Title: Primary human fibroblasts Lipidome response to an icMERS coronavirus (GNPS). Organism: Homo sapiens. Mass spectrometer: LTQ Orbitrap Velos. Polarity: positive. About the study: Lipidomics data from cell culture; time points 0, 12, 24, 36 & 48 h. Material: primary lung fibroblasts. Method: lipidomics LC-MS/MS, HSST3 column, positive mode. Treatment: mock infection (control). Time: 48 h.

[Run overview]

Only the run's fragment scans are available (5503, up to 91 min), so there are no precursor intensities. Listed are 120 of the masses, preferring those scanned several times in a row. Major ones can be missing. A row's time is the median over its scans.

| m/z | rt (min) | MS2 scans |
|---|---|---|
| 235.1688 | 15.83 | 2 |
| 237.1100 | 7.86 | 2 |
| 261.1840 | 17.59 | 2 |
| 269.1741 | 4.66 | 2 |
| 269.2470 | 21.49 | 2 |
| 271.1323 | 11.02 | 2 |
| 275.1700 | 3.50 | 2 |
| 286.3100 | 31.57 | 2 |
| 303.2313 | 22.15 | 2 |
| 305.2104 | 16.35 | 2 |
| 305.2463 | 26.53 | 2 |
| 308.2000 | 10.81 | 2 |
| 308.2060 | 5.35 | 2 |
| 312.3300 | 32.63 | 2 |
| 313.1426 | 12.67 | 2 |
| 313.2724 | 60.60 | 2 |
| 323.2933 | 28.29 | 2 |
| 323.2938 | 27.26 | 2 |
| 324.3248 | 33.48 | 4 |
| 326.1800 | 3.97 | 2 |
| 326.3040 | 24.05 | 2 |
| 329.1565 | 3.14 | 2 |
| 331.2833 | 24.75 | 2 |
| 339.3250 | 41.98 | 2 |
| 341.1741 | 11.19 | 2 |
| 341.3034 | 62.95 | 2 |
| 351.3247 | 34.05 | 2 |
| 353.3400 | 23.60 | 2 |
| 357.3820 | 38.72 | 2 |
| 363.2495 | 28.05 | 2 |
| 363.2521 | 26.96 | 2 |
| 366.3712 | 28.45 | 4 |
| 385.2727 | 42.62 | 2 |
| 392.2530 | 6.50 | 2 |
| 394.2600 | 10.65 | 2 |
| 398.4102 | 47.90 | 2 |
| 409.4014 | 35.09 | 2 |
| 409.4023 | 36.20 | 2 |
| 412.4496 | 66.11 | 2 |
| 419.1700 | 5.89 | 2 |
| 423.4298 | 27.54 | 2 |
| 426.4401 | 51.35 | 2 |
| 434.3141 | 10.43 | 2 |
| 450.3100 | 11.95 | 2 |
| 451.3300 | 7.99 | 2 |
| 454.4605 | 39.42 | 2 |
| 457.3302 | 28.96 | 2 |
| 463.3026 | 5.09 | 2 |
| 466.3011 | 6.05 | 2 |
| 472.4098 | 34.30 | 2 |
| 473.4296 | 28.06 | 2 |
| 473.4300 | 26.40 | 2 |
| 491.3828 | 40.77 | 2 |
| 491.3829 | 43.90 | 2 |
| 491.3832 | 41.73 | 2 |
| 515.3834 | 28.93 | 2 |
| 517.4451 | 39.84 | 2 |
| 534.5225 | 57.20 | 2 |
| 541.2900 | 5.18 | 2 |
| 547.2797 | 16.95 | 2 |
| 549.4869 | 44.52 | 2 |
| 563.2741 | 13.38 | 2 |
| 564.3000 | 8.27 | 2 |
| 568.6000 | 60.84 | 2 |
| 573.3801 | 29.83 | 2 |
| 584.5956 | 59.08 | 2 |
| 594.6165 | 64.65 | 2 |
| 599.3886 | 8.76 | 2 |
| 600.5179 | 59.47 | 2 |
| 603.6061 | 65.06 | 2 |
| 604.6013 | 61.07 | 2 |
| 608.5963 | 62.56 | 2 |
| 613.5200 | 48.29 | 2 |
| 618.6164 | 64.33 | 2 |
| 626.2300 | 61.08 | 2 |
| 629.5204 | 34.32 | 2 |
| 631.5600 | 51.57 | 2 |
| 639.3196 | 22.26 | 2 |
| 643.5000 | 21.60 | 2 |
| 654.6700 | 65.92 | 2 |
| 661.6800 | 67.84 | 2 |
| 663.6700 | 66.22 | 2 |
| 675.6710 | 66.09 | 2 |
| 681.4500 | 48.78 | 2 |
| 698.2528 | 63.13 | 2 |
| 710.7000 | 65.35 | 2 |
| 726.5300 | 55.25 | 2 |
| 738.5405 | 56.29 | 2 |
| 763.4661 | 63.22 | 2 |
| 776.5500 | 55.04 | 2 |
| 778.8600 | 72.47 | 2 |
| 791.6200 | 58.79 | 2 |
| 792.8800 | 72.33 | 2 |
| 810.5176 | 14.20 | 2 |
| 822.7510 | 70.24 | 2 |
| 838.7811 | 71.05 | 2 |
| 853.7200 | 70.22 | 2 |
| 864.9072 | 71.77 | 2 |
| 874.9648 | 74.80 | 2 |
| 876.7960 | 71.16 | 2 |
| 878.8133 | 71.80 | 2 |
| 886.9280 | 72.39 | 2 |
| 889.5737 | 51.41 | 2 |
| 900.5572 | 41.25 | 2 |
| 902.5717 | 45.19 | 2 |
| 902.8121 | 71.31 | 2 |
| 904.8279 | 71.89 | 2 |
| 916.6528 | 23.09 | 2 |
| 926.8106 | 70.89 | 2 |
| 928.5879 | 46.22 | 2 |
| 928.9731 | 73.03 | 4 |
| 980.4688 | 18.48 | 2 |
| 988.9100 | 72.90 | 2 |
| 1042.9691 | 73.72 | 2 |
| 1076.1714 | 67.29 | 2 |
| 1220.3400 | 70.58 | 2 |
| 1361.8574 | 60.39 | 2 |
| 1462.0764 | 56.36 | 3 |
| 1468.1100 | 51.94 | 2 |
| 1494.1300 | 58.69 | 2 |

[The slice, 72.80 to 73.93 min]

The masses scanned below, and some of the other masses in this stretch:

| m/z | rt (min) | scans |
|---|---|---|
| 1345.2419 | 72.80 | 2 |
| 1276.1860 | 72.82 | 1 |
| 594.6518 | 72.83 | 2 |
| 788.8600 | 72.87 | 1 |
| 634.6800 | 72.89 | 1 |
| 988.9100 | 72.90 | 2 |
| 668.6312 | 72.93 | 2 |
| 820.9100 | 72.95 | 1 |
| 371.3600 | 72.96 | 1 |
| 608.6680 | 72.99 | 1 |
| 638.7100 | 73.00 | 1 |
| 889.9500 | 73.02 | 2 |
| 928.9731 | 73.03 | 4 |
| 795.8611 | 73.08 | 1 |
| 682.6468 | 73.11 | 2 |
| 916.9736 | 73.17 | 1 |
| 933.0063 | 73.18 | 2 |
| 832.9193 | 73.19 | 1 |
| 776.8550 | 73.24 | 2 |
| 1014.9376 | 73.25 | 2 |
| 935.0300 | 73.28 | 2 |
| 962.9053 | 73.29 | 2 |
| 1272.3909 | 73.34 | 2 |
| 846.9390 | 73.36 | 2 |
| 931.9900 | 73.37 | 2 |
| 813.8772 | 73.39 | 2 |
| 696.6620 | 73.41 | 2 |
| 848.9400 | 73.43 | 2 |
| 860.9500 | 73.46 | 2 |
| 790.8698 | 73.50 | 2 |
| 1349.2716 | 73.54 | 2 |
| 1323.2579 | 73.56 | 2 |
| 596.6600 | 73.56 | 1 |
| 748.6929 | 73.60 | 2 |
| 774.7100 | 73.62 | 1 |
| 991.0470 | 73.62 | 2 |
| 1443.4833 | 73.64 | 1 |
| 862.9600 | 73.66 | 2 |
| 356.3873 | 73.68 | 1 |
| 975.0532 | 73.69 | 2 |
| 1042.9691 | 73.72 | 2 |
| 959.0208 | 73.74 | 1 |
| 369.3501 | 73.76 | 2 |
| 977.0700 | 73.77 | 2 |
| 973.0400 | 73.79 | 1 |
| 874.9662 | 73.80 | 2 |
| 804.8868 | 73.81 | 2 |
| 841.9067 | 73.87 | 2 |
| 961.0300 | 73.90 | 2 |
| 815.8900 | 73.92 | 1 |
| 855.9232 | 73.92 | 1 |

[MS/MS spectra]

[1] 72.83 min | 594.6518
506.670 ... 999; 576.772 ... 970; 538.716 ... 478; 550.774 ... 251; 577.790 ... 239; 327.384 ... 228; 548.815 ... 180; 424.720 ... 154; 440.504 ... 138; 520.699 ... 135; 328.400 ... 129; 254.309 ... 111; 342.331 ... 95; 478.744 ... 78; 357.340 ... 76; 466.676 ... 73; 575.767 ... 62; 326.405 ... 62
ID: Reads as inorganic or metal-containing ion.

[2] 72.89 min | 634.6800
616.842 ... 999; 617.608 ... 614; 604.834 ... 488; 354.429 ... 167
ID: Reads as inorganic or metal-containing ion.

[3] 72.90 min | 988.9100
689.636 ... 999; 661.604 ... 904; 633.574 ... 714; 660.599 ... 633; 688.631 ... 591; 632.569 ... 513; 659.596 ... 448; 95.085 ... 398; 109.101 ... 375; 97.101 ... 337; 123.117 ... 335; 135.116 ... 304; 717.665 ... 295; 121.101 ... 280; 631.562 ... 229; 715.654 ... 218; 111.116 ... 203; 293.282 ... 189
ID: Best ion formula, uncertain: C63H120NO6+. The selected precursor is its M+2 isotope peak.

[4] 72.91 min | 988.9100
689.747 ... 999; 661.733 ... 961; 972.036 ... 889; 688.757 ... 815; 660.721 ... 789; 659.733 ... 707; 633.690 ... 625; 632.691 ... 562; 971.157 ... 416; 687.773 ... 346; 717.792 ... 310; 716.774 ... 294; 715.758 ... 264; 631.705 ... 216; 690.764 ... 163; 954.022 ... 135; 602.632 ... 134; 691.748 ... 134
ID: Best ion formula, uncertain: C63H120NO6+. The selected precursor is its M+2 isotope peak.

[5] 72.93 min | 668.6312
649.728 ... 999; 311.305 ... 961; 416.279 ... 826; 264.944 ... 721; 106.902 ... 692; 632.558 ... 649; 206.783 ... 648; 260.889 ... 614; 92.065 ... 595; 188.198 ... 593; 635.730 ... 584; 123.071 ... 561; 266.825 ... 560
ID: Composition C45H82NO2+; not identified further. This scan alone may not settle the call.

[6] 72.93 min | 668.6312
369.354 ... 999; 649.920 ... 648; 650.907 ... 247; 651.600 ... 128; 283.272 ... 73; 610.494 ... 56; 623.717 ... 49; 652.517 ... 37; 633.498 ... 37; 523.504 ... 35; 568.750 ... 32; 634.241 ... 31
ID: Fragments are those of a cholesteryl ester. Mass fits CE 18:1, C45H78O2, as [M+NH4]+.

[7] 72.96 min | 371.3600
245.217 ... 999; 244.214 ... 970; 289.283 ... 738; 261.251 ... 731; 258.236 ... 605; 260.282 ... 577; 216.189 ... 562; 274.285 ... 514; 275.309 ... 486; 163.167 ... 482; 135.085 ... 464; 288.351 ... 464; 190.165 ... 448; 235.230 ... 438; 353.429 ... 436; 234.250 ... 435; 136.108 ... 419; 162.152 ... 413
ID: No formula scored well. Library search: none.

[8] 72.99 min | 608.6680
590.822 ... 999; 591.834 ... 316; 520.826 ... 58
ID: Best ion formula, uncertain: C41H86NO+.

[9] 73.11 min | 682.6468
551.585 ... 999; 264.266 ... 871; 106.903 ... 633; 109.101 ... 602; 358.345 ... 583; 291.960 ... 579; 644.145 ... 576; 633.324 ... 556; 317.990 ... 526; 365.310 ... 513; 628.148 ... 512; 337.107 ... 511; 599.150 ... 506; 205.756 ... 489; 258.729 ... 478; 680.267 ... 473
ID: Best ion formula, uncertain: C46H84NO2+.

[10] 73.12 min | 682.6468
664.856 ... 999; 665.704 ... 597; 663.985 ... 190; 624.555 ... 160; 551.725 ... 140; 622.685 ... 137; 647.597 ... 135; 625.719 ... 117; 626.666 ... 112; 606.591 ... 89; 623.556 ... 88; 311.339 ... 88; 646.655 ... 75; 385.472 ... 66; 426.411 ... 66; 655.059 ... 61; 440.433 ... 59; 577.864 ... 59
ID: Best ion formula, uncertain: C46H84NO2+. This scan alone may not settle the call.

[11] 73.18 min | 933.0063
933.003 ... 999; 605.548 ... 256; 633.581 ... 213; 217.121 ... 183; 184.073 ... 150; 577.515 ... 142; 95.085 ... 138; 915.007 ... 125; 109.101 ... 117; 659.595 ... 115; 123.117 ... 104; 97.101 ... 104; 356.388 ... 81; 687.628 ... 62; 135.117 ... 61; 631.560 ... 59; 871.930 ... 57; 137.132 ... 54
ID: Low-mass fragments fit 137.132 C10H17+, 135.117 C10H15+, 123.117 C9H15+, 109.101 C8H13+, 97.101 C7H13+, 95.085 C7H11+. No formula scored well. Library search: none.

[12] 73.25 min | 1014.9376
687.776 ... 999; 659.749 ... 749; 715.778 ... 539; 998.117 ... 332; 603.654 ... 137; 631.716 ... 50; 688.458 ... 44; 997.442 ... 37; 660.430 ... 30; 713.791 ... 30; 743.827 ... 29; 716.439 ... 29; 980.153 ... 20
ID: Best ion formula, uncertain: C65H124NO6+.

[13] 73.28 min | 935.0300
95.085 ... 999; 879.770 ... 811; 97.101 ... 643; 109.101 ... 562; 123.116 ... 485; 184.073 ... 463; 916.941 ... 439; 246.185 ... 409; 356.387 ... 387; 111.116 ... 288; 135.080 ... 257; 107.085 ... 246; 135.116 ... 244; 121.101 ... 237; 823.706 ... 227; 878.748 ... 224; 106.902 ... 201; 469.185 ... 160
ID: Low-mass fragments fit 135.116 C10H15+, 123.116 C9H15+, 121.101 C9H13+, 111.116 C8H15+, 109.101 C8H13+, 107.085 C8H11+, 97.101 C7H13+, 95.085 C7H11+. No formula scored well. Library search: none.

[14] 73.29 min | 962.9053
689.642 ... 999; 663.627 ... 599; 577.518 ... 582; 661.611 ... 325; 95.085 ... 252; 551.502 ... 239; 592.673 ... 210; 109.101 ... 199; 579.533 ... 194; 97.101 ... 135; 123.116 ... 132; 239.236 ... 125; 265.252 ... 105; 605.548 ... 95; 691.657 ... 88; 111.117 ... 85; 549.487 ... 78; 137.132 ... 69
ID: Composition C61H120NO6+; not identified further. Class: Glycerolipids.
Assigned peaks:
95.085 C7H11+
97.101 C7H13+
109.101 C8H13+
111.117 C8H15+
123.116 C9H15+
137.132 C10H17+
239.236 C16H31O+
265.252 C18H33O+
549.487 C35H65O4+
551.502 C35H67O4+
577.518 C37H69O4+
579.533 C37H71O4+
592.673 C41H86N+
605.548 C39H73O4+
661.611 C43H81O4+
663.627 C43H83O4+
689.642 C45H85O4+
691.657 C45H87O4+

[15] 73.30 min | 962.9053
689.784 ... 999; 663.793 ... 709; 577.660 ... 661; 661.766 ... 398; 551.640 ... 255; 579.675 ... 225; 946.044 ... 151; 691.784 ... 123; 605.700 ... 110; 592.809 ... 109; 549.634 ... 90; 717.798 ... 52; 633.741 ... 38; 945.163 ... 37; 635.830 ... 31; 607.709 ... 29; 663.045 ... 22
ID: Best ion formula, uncertain: C61H120NO6+. This scan alone may not settle the call.

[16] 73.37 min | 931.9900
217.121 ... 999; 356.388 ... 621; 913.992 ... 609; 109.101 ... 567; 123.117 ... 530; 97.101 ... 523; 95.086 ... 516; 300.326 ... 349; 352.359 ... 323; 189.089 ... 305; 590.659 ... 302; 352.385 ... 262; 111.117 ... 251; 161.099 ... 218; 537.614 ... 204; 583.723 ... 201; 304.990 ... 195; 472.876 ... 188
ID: Low-mass fragments fit 123.117 C9H15+, 111.117 C8H15+, 109.101 C8H13+, 97.101 C7H13+, 95.086 C7H11+. No formula scored well. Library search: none.

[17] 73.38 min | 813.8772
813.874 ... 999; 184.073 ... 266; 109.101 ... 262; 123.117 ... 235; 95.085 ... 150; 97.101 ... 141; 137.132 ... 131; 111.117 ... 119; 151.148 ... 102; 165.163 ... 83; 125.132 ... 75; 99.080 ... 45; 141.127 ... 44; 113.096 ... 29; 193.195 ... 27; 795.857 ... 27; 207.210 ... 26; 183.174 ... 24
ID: Low-mass fragments fit 165.163 C12H21+, 151.148 C11H19+, 137.132 C10H17+, 125.132 C9H17+, 123.117 C9H15+, 111.117 C8H15+, 109.101 C8H13+, 97.101 C7H13+, 95.085 C7H11+. No formula scored well. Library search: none.

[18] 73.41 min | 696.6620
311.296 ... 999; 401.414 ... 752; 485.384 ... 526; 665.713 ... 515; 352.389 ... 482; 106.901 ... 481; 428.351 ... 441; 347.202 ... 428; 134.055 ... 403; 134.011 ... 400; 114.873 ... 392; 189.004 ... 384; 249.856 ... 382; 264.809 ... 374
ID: Best ion formula, uncertain: C47H86NO2+. This scan alone may not settle the call.

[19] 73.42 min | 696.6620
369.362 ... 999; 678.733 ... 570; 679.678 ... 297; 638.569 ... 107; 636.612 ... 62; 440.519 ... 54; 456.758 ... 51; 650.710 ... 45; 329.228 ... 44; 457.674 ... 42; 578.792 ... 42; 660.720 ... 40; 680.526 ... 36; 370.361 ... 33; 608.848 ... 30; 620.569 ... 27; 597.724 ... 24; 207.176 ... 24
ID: Best ion formula, uncertain: C47H86NO2+. This scan alone may not settle the call.

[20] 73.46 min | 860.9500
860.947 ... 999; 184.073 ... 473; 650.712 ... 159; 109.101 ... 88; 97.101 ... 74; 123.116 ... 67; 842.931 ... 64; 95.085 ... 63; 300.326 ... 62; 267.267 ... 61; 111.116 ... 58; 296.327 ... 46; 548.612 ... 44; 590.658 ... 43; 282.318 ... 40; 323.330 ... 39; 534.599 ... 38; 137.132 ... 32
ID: Low-mass fragments fit 137.132 C10H17+, 123.116 C9H15+, 111.116 C8H15+, 109.101 C8H13+, 97.101 C7H13+, 95.085 C7H11+. No formula scored well. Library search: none.

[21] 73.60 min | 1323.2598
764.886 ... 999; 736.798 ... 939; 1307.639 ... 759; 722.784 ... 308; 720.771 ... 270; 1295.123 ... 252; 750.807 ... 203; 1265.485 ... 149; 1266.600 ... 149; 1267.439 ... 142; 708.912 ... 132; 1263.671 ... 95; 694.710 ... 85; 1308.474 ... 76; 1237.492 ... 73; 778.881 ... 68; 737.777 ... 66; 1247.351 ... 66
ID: Best ion formula, uncertain: C90H164NO4+. Another ion of the same compound would help confirm this. Much of the strong signal is not assigned to this ion.

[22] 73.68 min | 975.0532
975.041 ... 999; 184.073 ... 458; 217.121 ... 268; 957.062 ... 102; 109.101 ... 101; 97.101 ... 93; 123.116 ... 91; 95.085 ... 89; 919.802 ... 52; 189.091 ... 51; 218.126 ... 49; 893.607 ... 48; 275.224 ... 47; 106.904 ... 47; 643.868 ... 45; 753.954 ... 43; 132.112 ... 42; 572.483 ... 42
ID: Low-mass fragments fit 132.112 C5H14N3O+, 123.116 C9H15+, 109.101 C8H13+, 97.101 C7H13+, 95.085 C7H11+. No formula scored well. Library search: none.

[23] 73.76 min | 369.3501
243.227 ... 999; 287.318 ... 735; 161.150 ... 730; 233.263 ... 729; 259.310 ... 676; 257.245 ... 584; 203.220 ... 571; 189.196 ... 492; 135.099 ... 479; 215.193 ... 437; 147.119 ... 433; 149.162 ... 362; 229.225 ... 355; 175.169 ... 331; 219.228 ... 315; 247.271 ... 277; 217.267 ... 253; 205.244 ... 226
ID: Composition C27H45+; not identified further. This scan alone may not settle the call. Much of the strong signal is not assigned to this ion.

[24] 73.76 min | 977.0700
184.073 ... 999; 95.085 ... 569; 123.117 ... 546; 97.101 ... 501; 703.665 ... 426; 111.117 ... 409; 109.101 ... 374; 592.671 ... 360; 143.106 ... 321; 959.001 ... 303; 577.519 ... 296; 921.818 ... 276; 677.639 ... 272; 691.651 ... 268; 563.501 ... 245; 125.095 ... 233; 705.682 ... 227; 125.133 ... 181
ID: Low-mass fragments fit 125.133 C9H17+, 123.117 C9H15+, 111.117 C8H15+, 109.101 C8H13+, 97.101 C7H13+, 95.085 C7H11+. No formula scored well. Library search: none.

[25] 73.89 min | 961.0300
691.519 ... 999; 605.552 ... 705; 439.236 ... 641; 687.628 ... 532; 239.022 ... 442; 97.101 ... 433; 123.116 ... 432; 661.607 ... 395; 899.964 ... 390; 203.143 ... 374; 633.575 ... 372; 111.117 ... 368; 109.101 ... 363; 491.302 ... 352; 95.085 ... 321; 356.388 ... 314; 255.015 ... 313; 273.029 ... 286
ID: Low-mass fragments fit 123.116 C9H15+, 111.117 C8H15+, 109.101 C8H13+, 97.101 C7H13+, 95.085 C7H11+. No formula scored well. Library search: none.

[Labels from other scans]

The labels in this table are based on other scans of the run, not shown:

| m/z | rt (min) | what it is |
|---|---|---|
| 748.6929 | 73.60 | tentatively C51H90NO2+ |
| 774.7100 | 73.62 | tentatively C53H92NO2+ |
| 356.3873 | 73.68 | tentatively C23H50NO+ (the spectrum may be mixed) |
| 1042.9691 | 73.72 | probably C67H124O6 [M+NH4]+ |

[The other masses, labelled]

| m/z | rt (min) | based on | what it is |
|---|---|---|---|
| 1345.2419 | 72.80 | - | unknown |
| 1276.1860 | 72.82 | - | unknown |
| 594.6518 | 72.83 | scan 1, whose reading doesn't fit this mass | unknown |
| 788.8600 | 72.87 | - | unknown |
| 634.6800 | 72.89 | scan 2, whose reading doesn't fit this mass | unknown |
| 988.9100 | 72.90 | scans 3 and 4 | perhaps an isotope peak of C63H120NO6+ |
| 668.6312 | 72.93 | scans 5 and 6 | CE 18:1, C45H78O2 [M+NH4]+ |
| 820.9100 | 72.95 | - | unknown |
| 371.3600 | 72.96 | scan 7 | unknown |
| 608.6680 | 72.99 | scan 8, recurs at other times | tentatively C41H86NO+ (perhaps background, or a peak's tail) |
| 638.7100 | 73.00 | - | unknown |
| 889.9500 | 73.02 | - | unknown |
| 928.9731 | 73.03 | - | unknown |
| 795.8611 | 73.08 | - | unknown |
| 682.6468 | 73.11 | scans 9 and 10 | tentatively C46H84NO2+ |
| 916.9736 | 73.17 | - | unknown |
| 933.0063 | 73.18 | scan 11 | unknown |
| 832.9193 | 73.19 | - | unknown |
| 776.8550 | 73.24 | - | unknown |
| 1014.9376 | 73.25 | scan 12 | tentatively C65H124NO6+ |
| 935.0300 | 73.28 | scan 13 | unknown |
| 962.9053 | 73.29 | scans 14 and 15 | C61H120NO6+ |
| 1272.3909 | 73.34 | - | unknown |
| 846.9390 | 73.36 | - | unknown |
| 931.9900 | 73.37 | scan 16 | unknown |
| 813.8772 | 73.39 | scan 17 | unknown |
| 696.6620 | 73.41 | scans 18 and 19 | tentatively C47H86NO2+ |
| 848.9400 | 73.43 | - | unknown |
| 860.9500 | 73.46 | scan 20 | unknown |
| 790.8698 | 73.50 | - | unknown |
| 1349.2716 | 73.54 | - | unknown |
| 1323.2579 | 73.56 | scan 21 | tentatively C90H164NO4+ (the spectrum may be mixed) |
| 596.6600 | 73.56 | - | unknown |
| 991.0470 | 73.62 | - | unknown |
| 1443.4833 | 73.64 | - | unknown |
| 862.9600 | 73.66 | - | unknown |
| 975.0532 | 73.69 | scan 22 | unknown |
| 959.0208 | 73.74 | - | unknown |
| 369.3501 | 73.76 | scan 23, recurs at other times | probably C27H45+ (the spectrum may be mixed) (perhaps background, or a peak's tail) |
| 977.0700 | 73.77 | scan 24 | unknown |
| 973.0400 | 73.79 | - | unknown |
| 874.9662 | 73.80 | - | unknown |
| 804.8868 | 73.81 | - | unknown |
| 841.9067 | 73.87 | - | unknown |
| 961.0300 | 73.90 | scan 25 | unknown |
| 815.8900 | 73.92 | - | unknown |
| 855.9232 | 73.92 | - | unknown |